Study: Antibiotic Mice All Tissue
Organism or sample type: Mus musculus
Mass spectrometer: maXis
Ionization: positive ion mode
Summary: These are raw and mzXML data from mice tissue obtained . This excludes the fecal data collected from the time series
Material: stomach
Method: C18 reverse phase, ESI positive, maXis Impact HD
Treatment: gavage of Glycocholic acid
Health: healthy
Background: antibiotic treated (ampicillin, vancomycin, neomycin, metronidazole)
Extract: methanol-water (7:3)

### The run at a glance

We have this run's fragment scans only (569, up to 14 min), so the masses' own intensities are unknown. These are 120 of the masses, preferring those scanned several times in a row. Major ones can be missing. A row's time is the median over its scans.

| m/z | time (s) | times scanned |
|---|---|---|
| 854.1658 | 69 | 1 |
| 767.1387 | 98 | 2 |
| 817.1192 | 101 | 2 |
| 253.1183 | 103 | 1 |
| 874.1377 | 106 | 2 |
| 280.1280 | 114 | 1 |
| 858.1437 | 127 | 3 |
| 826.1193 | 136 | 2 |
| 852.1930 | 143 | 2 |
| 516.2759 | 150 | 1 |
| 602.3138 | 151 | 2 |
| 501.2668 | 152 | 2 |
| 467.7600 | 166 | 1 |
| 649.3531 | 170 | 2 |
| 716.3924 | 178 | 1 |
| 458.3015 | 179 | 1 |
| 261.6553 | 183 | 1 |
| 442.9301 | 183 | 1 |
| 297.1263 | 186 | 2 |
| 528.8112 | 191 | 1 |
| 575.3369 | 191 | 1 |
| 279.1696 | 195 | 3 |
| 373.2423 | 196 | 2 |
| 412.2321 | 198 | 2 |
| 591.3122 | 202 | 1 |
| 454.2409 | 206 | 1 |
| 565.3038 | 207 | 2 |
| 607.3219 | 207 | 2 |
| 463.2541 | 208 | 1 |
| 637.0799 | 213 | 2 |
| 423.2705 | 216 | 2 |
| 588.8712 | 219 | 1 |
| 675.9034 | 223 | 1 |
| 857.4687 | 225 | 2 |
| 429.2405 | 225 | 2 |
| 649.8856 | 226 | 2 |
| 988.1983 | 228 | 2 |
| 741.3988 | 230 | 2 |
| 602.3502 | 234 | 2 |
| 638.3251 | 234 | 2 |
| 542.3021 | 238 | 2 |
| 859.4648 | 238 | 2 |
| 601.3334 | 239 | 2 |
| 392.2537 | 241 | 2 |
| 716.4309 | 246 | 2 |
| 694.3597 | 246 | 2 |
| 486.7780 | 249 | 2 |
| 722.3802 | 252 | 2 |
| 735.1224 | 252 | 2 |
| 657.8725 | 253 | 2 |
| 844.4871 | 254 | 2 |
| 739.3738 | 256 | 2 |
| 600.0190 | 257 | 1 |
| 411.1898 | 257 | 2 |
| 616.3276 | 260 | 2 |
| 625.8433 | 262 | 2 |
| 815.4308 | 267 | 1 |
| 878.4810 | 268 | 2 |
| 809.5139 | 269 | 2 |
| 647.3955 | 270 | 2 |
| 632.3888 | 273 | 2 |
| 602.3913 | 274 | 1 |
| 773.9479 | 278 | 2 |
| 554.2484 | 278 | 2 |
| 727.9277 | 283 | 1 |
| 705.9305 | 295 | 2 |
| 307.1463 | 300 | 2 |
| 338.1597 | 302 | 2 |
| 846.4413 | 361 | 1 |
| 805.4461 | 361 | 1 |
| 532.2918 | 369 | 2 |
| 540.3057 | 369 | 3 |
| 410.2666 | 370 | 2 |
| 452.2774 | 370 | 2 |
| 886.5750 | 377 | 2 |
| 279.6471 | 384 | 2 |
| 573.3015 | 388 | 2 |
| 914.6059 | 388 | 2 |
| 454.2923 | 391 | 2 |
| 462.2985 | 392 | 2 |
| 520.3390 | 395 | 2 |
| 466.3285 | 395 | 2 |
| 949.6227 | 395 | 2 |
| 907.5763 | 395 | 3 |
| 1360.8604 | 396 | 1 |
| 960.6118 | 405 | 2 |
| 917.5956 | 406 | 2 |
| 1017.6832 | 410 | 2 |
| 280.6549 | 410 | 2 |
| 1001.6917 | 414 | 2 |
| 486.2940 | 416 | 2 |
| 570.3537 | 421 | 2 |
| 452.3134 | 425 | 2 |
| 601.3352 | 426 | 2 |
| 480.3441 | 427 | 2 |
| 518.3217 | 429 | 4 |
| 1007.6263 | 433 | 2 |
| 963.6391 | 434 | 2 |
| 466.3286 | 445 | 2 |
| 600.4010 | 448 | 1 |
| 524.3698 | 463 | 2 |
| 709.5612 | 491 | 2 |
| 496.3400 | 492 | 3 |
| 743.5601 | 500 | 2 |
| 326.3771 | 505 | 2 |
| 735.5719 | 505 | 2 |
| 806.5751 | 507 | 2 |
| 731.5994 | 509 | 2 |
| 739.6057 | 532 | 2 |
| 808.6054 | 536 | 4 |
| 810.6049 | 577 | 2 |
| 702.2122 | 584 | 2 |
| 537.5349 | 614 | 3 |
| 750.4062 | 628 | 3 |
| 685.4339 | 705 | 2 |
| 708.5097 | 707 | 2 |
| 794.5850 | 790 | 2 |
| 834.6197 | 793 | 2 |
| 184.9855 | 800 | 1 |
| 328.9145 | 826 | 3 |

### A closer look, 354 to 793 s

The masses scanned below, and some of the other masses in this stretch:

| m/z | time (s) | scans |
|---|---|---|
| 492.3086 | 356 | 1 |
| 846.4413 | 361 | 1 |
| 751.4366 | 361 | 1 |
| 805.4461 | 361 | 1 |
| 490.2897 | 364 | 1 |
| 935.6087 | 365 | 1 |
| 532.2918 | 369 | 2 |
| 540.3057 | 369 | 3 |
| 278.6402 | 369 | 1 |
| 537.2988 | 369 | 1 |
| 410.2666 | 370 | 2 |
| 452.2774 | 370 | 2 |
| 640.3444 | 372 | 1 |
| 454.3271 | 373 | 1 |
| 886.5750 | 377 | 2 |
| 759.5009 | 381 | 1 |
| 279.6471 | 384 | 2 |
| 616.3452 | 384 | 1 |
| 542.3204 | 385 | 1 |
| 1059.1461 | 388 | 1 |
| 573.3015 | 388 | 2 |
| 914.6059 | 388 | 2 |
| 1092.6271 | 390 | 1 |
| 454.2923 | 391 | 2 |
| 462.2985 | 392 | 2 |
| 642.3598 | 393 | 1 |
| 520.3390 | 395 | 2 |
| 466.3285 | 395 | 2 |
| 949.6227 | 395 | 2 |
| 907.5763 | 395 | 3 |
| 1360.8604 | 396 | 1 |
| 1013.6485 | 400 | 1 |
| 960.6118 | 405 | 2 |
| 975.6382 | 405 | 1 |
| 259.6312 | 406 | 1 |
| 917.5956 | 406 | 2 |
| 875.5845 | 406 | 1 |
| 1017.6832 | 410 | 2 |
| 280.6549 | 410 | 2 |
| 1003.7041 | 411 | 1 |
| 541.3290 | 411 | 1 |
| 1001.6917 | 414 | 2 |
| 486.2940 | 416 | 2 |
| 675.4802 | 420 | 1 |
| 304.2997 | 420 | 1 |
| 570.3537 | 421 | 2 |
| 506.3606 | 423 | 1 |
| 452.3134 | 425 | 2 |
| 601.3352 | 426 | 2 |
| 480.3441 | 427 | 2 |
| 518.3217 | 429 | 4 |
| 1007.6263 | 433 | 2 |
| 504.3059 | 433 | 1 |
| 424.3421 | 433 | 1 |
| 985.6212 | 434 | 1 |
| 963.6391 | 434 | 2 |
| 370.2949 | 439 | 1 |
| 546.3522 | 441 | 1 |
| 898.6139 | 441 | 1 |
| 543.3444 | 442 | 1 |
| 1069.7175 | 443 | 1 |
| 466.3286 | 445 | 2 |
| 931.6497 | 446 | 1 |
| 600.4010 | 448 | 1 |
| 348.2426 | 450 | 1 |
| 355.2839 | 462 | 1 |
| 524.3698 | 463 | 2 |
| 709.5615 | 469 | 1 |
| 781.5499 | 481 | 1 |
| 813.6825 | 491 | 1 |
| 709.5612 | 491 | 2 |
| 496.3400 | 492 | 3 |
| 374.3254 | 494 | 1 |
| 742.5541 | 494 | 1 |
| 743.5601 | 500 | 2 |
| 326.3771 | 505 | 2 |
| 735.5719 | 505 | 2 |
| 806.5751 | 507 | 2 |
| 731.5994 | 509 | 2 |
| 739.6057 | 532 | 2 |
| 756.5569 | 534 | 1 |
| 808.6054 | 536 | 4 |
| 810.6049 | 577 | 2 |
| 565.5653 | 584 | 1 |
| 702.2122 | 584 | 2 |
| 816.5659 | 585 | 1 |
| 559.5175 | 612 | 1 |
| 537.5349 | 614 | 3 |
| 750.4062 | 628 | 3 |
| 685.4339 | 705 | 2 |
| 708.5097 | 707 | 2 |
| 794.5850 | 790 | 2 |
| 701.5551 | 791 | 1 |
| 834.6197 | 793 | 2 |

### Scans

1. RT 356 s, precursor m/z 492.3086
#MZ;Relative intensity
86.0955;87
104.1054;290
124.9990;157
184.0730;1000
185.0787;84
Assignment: Fragments are those of a lysophosphatidylcholine. Mass fits LPC 16:2, C24H46NO7P, as [M+H]+.
Annotated peaks:
- m/z 86.0955 C5H12N+
- m/z 104.1054 C5H14NO+
- m/z 124.9990 C2H6O4P+
- m/z 184.0730 C5H15NO4P+

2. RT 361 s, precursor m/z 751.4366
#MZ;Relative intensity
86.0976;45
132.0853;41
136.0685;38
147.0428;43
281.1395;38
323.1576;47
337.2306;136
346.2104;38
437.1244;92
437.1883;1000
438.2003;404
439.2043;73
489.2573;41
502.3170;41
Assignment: Best formula C42H52F2N10O as [M+H]+; not identified further.
Annotated peaks:
- m/z 323.1576 C22H21F2+
- m/z 437.1244 C23H14FN8O+

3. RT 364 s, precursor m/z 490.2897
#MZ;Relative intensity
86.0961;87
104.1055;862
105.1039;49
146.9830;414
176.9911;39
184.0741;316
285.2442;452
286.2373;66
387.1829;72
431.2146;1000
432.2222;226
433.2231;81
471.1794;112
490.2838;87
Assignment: [M+Na]+ of C22H46NO7P. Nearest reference: LPC 14:0; the fit is partial. Branching and the place of the chain on the backbone are not determined. Belongs to lysophosphatidylcholine.
Annotated peaks:
- m/z 86.0961 C5H12N+
- m/z 104.1055 C5H14NO+
- m/z 146.9830 C4H4O4P+
- m/z 176.9911 C3H7NaO5P+
- m/z 285.2442 C20H31N+•
- m/z 431.2146 C19H37NaO7P+ (loss of C3H9N)
- m/z 490.2838 C22H46NNaO7P+ (precursor)

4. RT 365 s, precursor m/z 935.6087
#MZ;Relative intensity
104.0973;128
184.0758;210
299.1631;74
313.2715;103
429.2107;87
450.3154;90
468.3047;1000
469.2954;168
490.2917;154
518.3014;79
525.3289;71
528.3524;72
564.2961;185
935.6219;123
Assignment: Appears at about the same time as scan 3, and the two masses fit one molecule, C22H46NO7P, as [M+Na]+ there and [2M+H]+ here. That would make the ion C44H93N2O14P2+.
Annotated peaks:
- m/z 184.0758 C12H10NO+
- m/z 313.2715 C19H37O3+
- m/z 450.3154 C33H40N+
- m/z 468.3047 C22H47NO7P+
- m/z 518.3014 C22H50NO8P2+

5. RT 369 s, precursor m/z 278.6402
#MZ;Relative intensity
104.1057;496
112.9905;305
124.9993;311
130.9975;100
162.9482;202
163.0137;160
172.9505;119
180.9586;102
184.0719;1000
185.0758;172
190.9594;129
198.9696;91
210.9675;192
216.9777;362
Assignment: No annotation.

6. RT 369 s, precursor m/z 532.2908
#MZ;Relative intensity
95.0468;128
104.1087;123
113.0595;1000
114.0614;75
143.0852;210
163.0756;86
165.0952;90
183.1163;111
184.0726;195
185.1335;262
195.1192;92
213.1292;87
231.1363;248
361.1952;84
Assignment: Likely formula C29H38O8 ([M+NH4]+, ion C29H42NO8+). (p = 0.92).
Annotated peaks:
- m/z 113.0595 C6H9O2+
- m/z 143.0852 C11H11+
- m/z 163.0756 C10H11O2+
- m/z 183.1163 C14H15+
- m/z 231.1363 C15H19O2+
Ranked candidates for C29H38O8 [M+NH4]+:
- iso-Roridine E, CC1=CC(=O)OCC23CCC(C)=CC2OC2CC(OC(=O)C=CC=CC(C(C)O)OCC1)C3(C)C21CO1 0.37
- Isororidin p, CC1=CC(=O)OCC23CCC(C)=CC2OC2CC(OC(=O)C=CC=CC(O)C(C)OCC1)C3(C)C21CO1 0.15
- CC1=CC(=O)OCC23CCC(C)=CC2OC2CC(OC(=O)C=CC=CC(C(C)O)OCC1)C3(C)C1OC21 0.08
- Miophytocen B, C=C1CCC23COC(=O)C=C(C)CCOC(C(C)O)C=CC=CC(=O)OC4CC5OC2C1CC5(O)C43C 0.07
- CC1=CC(=O)OCC23CC=C(C)C4CC5(O)C(CC(OC(=O)C=CC=CC(C(C)O)OCC1)C52C)OC43 0.03
- other 0.30

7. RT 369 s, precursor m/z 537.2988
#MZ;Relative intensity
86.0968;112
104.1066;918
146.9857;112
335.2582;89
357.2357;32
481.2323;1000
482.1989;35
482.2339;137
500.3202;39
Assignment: Mass differences fit C4H8 to 481.2323. Low-mass fragments fit 104.1066 C5H14NO+, 86.0968 C5H12N+. Commonly read as 104.1066 (choline), though other structures fit. Tentative formulas, best first: C28H45N2O6S+ 0.17.

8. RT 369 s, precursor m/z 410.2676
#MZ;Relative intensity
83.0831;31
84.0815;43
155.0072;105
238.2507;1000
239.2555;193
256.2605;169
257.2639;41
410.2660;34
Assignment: A weak lead: LPE O-14:1, C19H40NO6P, [M+H]+. A better scan would help confirm this. (p = 0.62).
Annotated peaks:
- m/z 84.0815 C5H10N+
- m/z 238.2507 C16H32N+
- m/z 410.2660 C19H41NO6P+ (precursor)

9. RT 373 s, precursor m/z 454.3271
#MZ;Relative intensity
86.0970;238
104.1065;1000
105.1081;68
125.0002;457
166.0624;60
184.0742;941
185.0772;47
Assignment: Probably LPC O-14:0, C22H48NO6P, as [M+H]+. (p = 0.80).
Annotated peaks:
- m/z 86.0970 C5H12N+
- m/z 104.1065 C5H14NO+
- m/z 125.0002 C2H6O4P+
- m/z 166.0624 C5H13NO3P+

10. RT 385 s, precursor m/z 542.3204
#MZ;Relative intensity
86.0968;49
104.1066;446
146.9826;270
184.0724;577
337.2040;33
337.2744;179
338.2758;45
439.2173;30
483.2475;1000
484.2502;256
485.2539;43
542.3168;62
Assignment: Likely formula C26H50NO7P ([M+Na]+, ion C26H50NNaO7P+). (p = 0.98). Likely class: Glycerophospholipids.
Annotated peaks:
- m/z 86.0968 C5H12N+
- m/z 104.1066 C5H14NO+
- m/z 146.9826 C4H4O4P+
- m/z 337.2744 C21H37O3+
- m/z 483.2475 C23H41NaO7P+ (loss of C3H9N)
- m/z 542.3168 C26H50NNaO7P+ (precursor)

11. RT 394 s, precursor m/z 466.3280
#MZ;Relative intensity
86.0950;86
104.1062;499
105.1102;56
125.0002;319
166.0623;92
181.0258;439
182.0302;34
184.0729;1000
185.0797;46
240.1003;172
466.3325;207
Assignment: Likely formula C23H48NO6P ([M+H]+, ion C23H49NO6P+). (p = 0.98). Likely class: Glycerophospholipids.
Annotated peaks:
- m/z 86.0950 C5H12N+
- m/z 104.1062 C5H14NO+
- m/z 125.0002 C2H6O4P+
- m/z 166.0623 C5H13NO3P+
- m/z 181.0258 C5H10O5P+
- m/z 184.0729 C5H15NO4P+
- m/z 466.3325 C23H49NO6P+ (precursor)

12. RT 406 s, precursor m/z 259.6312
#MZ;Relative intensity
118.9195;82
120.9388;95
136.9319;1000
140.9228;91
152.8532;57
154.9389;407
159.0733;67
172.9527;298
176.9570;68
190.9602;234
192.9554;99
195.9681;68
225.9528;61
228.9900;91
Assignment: Likely inorganic or metal-containing ion. (p = 0.80)

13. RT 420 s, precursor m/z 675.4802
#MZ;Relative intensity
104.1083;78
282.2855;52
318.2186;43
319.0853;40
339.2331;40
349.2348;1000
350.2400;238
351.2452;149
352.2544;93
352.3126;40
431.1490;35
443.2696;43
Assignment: Best ion formula, uncertain: C38H68NaO8+. (p = 0.64).
Annotated peaks:
- m/z 339.2331 C23H31O2+

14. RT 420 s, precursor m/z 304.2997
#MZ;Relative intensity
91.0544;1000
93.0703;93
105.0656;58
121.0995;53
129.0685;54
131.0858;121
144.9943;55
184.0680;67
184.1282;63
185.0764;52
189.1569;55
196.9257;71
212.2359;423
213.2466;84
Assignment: Ion formula C21H38N+; adduct and structure open. (p = 0.98). Likely class: Benzene and substituted derivatives. A better scan would help confirm this.
Annotated peaks:
- m/z 91.0544 C7H7+
- m/z 93.0703 C7H9+
- m/z 131.0858 C10H11+
- m/z 212.2359 C14H30N+ (loss of C7H8)

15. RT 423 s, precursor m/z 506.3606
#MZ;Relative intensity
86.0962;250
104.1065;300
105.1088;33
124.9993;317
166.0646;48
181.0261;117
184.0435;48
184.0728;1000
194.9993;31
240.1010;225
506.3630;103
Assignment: A weak lead: LPC O-18:2, C26H52NO6P, [M+H]+. (p = 0.51).
Annotated peaks:
- m/z 86.0962 C5H12N+
- m/z 104.1065 C5H14NO+
- m/z 124.9993 C2H6O4P+
- m/z 166.0646 C12H8N+
- m/z 181.0261 C5H10O5P+
- m/z 184.0728 C5H15NO4P+
- m/z 506.3630 C26H53NO6P+ (precursor)

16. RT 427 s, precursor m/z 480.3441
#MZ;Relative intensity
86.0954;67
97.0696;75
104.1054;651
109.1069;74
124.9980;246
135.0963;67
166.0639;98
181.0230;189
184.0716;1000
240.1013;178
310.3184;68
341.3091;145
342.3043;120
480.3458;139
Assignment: Ion formula C24H51NO6P+; adduct and structure open. A better scan would help confirm this.

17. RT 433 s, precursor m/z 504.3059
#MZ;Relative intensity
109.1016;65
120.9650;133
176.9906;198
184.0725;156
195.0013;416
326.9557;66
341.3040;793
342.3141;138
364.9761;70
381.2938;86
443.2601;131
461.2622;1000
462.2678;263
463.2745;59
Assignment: Level 3: C23H48NO7P | [M+Na]+ | LPE 18:0 or isomer. Class: lysophosphatidylethanolamine.
Annotated peaks:
- m/z 109.1016 C8H13+
- m/z 176.9906 C3H7NaO5P+
- m/z 195.0013 C3H9NaO6P+
- m/z 341.3040 C21H41O3+
- m/z 381.2938 C21H42NaO4+
- m/z 461.2622 C21H43NaO7P+ (loss of C2H5N)

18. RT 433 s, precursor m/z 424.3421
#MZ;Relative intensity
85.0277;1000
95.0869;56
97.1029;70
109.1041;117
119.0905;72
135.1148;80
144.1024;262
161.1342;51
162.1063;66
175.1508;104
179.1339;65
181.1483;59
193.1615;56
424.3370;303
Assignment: Ion formula C25H46NO4+; adduct and structure open. (p = 0.98). Likely class: Fatty Acyls. A better scan would help confirm this.
Annotated peaks:
- m/z 85.0277 C4H5O2+
- m/z 144.1024 C7H14NO2+
- m/z 424.3370 C25H46NO4+ (precursor)

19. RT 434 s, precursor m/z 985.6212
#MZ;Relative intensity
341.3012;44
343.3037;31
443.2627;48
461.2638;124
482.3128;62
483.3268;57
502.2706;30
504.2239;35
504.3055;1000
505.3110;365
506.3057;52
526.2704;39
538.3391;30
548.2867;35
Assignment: Comes out with scan 17, and the two masses fit one molecule, C23H48NO7P, as [M+Na]+ there and [2M+Na]+ here. The ion is then C46H96N2NaO14P2+.
Annotated peaks:
- m/z 341.3012 C21H41O3+

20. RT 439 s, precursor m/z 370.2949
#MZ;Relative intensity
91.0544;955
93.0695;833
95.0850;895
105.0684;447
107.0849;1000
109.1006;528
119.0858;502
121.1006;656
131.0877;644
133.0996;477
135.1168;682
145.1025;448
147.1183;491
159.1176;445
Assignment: A weak lead: MG 18:3, C21H36O4, [M+NH4]+. (p = 0.52).
Annotated peaks:
- m/z 91.0544 C7H7+
- m/z 93.0695 C7H9+
- m/z 95.0850 C7H11+
- m/z 105.0684 C8H9+
- m/z 107.0849 C8H11+
- m/z 109.1006 C8H13+
- m/z 119.0858 C9H11+
- m/z 121.1006 C9H13+
- m/z 133.0996 C10H13+
- m/z 135.1168 C10H15+

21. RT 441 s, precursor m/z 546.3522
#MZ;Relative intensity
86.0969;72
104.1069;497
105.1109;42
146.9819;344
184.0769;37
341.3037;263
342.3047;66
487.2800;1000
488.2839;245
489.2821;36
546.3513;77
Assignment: LPC 18:0, C26H54NO7P, [M+Na]+ (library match). The spectrum gives chain length, not branching or attachment site. Class: lysophosphatidylcholine.
Annotated peaks:
- m/z 86.0969 C5H12N+
- m/z 104.1069 C5H14NO+
- m/z 146.9819 C2H5NaO4P+
- m/z 341.3037 C21H41O3+
- m/z 487.2800 C23H45NaO7P+ (loss of C3H9N)
- m/z 546.3513 C26H54NNaO7P+ (precursor)

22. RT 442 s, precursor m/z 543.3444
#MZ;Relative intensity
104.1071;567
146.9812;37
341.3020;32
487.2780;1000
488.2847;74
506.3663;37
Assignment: Mass differences fit C4H8 to 487.2780. Low-mass fragments fit 104.1071 C5H14NO+. Commonly read as 104.1071 (choline), though other structures fit.

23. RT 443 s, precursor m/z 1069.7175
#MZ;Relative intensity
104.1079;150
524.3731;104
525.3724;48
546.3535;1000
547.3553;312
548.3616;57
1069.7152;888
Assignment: Appears at about the same time as scan 21, and the two masses fit one molecule, C26H54NO7P, as [M+Na]+ there and [2M+Na]+ here. The ion is then C52H108N2NaO14P2+.

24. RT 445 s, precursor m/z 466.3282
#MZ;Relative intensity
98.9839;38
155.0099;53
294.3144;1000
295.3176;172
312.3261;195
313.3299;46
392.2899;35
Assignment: Ion formula C23H49NO6P+; adduct and structure open. (p = 1.00). Likely class: Glycerophospholipids.
Annotated peaks:
- m/z 155.0099 C3H8O5P+
- m/z 294.3144 C20H40N+
- m/z 312.3261 C20H42NO+

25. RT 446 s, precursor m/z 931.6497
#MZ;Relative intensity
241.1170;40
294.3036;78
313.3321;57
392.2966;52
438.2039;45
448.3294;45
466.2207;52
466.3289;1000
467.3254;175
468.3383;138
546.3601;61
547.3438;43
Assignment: Best ion formula, uncertain: C53H92N2O9P+. A better scan would help confirm this. (p = 0.72).
Annotated peaks:
- m/z 241.1170 C11H17N2O4+
- m/z 392.2966 C20H42NO6+

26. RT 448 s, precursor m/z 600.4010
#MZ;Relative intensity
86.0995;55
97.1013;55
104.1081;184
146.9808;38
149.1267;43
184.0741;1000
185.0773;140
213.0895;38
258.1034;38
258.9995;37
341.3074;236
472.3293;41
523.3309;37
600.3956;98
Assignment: A weak lead: LPC 24:4, C32H58NO7P, [M+H]+. (p = 0.61).
Annotated peaks:
- m/z 97.1013 C7H13+
- m/z 341.3074 C24H39N+•
- m/z 600.3956 C32H59NO7P+ (precursor)

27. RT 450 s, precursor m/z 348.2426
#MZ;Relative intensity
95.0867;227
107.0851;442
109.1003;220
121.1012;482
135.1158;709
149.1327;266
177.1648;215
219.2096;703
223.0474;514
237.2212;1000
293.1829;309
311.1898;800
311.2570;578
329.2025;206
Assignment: Low-mass fragments fit 149.1327 C11H17+, 135.1158 C10H15+, 121.1012 C9H13+, 109.1003 C8H13+, 107.0851 C8H11+.

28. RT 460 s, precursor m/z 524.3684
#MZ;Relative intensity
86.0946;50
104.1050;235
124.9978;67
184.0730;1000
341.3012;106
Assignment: Ion formula C26H55NO7P+; adduct and structure open. (p = 1.00). Likely class: Glycerophospholipids.
Annotated peaks:
- m/z 184.0730 C5H15NO4P+
- m/z 341.3012 C21H41O3+

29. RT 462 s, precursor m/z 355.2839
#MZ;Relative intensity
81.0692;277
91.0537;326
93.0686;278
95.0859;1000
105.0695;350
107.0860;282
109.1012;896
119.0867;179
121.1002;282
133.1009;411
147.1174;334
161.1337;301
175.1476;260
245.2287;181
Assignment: Likely formula C21H38O4 ([M+H]+, ion C21H39O4+). (p = 0.98). Likely class: Fatty Acyls.
Annotated peaks:
- m/z 81.0692 C6H9+
- m/z 91.0537 C7H7+
- m/z 93.0686 C7H9+
- m/z 95.0859 C7H11+
- m/z 105.0695 C8H9+
- m/z 107.0860 C8H11+
- m/z 109.1012 C8H13+
- m/z 121.1002 C9H13+
- m/z 133.1009 C10H13+
- m/z 147.1174 C11H15+
- m/z 175.1476 C13H19+

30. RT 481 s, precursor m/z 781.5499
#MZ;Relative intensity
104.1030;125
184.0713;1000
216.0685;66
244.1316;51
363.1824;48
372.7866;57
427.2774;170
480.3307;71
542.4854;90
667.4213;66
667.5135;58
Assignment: Best ion formula, uncertain: C43H78N2O8P+. (p = 0.61).
Annotated peaks:
- m/z 184.0713 C5H15NO4P+

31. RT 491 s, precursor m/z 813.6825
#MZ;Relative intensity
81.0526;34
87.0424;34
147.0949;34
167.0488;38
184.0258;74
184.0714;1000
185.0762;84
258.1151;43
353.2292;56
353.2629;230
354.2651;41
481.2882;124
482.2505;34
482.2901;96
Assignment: Fragments are those of a sphingomyelin. Mass fits SM 42:2;O2, C47H93N2O6P, as [M+H]+.
Annotated peaks:
- m/z 184.0714 C5H15NO4P+

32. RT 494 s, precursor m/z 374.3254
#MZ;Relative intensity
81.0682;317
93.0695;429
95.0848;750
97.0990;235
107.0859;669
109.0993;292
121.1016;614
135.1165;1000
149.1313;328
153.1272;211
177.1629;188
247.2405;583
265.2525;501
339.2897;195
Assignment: Ion formula C21H44NO4+; adduct and structure open. (p = 1.00). Likely class: Glycerolipids.
Annotated peaks:
- m/z 93.0695 C7H9+
- m/z 95.0848 C7H11+
- m/z 107.0859 C8H11+
- m/z 121.1016 C9H13+
- m/z 135.1165 C10H15+
- m/z 149.1313 C11H17+
- m/z 153.1272 C10H17O+
- m/z 177.1629 C13H21+
- m/z 247.2405 C18H31+
- m/z 265.2525 C18H33O+
- m/z 339.2897 C21H39O3+ (loss of H2O + NH3)

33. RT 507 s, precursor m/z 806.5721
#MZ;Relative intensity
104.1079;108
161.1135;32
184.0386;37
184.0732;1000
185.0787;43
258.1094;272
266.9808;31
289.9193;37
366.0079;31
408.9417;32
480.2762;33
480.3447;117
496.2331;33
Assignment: [M+H]+ of PC 38:6, C46H80NO8P (rule-based lipid annotation).
Annotated peaks:
- m/z 184.0732 C5H15NO4P+
- m/z 258.1094 C8H21NO6P+

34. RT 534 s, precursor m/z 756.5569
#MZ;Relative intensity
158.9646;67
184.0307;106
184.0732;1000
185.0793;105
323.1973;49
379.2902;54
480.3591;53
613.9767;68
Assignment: [M+H]+ of PC 34:3, C42H78NO8P (rule-based lipid annotation).
Annotated peaks:
- m/z 184.0732 C5H15NO4P+
- m/z 480.3591 C28H51NO3P+

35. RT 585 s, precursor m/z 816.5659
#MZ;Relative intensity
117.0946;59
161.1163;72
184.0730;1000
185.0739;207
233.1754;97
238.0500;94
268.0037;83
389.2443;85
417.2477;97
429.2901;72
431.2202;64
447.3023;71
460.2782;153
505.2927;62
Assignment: Best ion formula, uncertain: C42H84NNaO10P+. This ion alone may not settle the call. (p = 0.73).
Annotated peaks:
- m/z 161.1163 C8H17O3+
- m/z 233.1754 C12H25O4+

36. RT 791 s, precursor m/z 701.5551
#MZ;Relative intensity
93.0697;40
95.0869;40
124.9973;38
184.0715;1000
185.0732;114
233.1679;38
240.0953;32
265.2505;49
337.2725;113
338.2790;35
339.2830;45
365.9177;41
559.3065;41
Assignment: SM 34:2;O2, C39H77N2O6P, [M+H]+; sphingomyelin by its class-specific fragments.
Annotated peaks:
- m/z 93.0697 C7H9+
- m/z 184.0715 C5H15NO4P+
- m/z 265.2505 C18H33O+
- m/z 337.2725 C21H37O3+

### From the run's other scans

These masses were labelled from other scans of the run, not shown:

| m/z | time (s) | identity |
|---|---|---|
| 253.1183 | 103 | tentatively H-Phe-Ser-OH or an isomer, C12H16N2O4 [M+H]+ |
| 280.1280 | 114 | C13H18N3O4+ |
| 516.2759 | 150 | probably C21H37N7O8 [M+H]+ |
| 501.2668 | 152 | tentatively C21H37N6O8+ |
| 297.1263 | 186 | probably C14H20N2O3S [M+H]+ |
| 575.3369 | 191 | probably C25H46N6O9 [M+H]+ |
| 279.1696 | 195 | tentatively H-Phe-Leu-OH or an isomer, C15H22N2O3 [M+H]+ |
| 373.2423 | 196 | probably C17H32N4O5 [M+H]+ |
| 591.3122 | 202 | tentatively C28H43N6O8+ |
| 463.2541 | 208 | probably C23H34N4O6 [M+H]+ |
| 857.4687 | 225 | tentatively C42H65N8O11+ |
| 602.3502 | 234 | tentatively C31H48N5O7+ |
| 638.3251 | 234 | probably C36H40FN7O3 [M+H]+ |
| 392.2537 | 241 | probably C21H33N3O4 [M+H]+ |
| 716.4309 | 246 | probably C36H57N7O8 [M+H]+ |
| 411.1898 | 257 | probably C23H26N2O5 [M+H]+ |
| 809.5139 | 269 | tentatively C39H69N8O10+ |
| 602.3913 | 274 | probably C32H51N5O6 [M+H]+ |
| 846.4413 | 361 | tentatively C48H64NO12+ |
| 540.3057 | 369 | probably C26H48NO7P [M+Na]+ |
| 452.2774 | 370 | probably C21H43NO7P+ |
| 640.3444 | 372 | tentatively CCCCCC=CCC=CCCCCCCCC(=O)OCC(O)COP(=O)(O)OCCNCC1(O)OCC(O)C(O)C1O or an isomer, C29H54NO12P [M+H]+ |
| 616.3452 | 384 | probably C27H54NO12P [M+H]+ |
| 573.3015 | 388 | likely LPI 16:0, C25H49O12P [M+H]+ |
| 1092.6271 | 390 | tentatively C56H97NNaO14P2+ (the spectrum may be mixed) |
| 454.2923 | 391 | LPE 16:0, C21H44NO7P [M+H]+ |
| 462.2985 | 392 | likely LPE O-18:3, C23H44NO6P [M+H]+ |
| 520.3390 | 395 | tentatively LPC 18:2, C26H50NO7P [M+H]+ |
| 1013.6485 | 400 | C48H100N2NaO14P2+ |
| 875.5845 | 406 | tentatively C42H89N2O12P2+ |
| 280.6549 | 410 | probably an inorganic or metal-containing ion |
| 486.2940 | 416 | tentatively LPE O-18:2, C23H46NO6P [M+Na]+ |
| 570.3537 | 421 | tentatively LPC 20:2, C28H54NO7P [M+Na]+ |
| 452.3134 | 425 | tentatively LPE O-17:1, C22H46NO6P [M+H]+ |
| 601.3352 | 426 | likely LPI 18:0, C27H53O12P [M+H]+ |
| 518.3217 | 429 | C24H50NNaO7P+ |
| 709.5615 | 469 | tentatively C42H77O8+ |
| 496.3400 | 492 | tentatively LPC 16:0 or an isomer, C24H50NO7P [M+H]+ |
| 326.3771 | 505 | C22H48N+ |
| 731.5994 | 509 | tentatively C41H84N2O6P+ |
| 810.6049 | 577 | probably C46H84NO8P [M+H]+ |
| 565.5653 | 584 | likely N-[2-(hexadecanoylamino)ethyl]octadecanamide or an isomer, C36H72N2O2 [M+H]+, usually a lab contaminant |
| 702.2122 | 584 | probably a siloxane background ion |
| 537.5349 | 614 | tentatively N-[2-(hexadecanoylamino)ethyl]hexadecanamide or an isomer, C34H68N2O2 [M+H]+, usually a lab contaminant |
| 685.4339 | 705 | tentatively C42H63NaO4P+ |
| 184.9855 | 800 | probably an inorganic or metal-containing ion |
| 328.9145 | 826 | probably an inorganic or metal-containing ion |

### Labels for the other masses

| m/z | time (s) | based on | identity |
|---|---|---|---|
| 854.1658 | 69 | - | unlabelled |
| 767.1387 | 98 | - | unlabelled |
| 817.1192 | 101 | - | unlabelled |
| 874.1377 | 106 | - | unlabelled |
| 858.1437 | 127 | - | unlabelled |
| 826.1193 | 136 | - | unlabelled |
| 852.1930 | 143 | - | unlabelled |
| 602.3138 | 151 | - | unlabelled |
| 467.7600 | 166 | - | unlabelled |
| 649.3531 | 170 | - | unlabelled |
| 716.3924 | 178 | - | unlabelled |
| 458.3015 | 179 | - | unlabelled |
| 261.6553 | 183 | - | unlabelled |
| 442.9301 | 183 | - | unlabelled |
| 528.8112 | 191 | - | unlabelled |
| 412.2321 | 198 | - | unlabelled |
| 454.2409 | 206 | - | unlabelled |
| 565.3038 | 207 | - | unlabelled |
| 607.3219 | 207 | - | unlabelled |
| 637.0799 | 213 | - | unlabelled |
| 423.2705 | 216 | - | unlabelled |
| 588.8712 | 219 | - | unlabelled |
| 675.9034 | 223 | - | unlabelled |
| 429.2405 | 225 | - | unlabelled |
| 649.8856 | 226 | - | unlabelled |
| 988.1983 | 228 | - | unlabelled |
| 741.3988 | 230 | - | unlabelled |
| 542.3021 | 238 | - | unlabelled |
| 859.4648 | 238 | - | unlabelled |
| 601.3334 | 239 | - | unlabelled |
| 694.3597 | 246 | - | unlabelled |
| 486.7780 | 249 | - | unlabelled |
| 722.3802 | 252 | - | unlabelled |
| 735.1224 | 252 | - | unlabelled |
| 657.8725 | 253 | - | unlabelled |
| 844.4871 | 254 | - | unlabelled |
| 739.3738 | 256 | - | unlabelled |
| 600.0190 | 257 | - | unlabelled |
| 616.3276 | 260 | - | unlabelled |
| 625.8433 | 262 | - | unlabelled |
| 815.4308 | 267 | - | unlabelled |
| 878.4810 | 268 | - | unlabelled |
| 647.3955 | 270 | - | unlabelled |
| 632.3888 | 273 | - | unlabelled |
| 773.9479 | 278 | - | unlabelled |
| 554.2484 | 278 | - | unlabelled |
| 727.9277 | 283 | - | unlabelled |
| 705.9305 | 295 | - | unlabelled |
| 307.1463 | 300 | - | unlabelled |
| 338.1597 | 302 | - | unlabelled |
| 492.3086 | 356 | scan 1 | LPC 16:2, C24H46NO7P [M+H]+ |
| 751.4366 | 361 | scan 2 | probably C42H52F2N10O [M+H]+ |
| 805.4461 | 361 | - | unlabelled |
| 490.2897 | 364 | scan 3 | tentatively LPC 14:0 or an isomer, C22H46NO7P [M+Na]+ |
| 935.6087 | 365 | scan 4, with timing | probably [2M+H]+ of the molecule that gives 490.2897 (tentatively LPC 14:0 or an isomer) |
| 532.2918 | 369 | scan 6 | probably C29H38O8 [M+NH4]+ |
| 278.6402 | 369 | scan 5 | unlabelled |
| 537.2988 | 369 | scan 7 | unlabelled |
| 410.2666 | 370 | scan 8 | tentatively LPE O-14:1, C19H40NO6P [M+H]+ |
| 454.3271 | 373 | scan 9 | likely LPC O-14:0, C22H48NO6P [M+H]+ |
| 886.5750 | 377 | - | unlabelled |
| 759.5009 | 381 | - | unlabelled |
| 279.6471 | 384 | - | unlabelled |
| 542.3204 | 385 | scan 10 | probably C26H50NO7P [M+Na]+ |
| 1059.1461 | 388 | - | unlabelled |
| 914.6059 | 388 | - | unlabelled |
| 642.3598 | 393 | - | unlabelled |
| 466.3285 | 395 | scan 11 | probably C23H48NO6P [M+H]+ |
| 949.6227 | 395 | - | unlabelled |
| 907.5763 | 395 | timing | probably [2M+H]+ of the molecule that gives 454.2923 (LPE 16:0) |
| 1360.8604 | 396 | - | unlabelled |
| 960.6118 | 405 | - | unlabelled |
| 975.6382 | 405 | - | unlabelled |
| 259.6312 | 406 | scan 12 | probably an inorganic or metal-containing ion |
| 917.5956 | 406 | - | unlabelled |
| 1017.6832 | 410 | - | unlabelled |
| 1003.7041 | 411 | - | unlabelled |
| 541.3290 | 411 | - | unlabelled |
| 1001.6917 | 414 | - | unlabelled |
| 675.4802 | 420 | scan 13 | tentatively C38H68NaO8+ |
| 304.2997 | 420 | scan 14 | probably C21H38N+ |
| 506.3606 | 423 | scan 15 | tentatively LPC O-18:2, C26H52NO6P [M+H]+ |
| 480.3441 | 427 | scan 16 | probably C24H51NO6P+ |
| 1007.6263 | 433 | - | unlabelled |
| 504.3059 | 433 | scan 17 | tentatively LPE 18:0 or an isomer, C23H48NO7P [M+Na]+ |
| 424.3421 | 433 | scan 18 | probably C25H46NO4+ |
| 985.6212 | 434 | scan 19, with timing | probably [2M+Na]+ of the molecule that gives 504.3059 (tentatively LPE 18:0 or an isomer) |
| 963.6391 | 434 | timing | probably [2M+H]+ of the molecule that gives 504.3059 (tentatively LPE 18:0 or an isomer) |
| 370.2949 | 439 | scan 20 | tentatively MG 18:3, C21H36O4 [M+NH4]+ |
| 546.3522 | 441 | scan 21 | putatively LPC 18:0, C26H54NO7P [M+Na]+ |
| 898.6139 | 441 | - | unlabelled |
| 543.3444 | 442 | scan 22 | unlabelled |
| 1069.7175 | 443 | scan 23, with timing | probably [2M+Na]+ of the molecule that gives 546.3522 (putatively LPC 18:0) |
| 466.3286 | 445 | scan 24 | C23H49NO6P+ |
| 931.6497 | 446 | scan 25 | tentatively C53H92N2O9P+ |
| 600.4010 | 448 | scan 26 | tentatively LPC 24:4, C32H58NO7P [M+H]+ |
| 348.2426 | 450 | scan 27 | unlabelled |
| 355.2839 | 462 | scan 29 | probably C21H38O4 [M+H]+ |
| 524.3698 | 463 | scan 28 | C26H55NO7P+ |
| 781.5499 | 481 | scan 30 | tentatively C43H78N2O8P+ |
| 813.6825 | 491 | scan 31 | SM 42:2;O2, C47H93N2O6P [M+H]+ |
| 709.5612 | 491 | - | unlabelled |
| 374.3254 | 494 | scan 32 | C21H44NO4+ |
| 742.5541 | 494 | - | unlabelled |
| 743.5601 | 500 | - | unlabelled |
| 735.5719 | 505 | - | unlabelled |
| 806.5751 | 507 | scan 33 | PC 38:6, C46H80NO8P [M+H]+ |
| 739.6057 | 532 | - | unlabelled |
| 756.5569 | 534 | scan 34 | PC 34:3, C42H78NO8P [M+H]+ |
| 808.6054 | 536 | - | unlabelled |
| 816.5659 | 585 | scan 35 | tentatively C42H84NNaO10P+ |
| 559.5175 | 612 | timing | probably [M+Na]+ of the molecule that gives 537.5349 (tentatively N-[2-(hexadecanoylamino)ethyl]hexadecanamide or an isomer), usually a lab contaminant |
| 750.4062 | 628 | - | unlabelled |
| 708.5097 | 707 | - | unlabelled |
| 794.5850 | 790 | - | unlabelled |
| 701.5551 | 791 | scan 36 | SM 34:2;O2, C39H77N2O6P [M+H]+ |
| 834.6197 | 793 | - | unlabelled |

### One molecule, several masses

- At 364 s, 2 masses probably come from one molecule, tentatively LPC 14:0 or an isomer (C22H46NO7P): 490.2897 [M+Na]+ and 935.6087 [2M+H]+.
- At 391 s, 2 masses probably come from one molecule, LPE 16:0 (C21H44NO7P): 454.2923 [M+H]+ and 907.5763 [2M+H]+.
- At 433 s, 3 masses probably come from one molecule, tentatively LPE 18:0 or an isomer (C23H48NO7P): 504.3059 [M+Na]+, 963.6391 [2M+H]+ and 985.6212 [2M+Na]+.
- At 441 s, 2 masses probably come from one molecule, putatively LPC 18:0 (C26H54NO7P): 546.3522 [M+Na]+ and 1069.7175 [2M+Na]+.
- At 614 s, 2 masses probably come from one molecule, tentatively N-[2-(hexadecanoylamino)ethyl]hexadecanamide or an isomer (C34H68N2O2), usually a lab contaminant: 537.5349 [M+H]+ and 559.5175 [M+Na]+.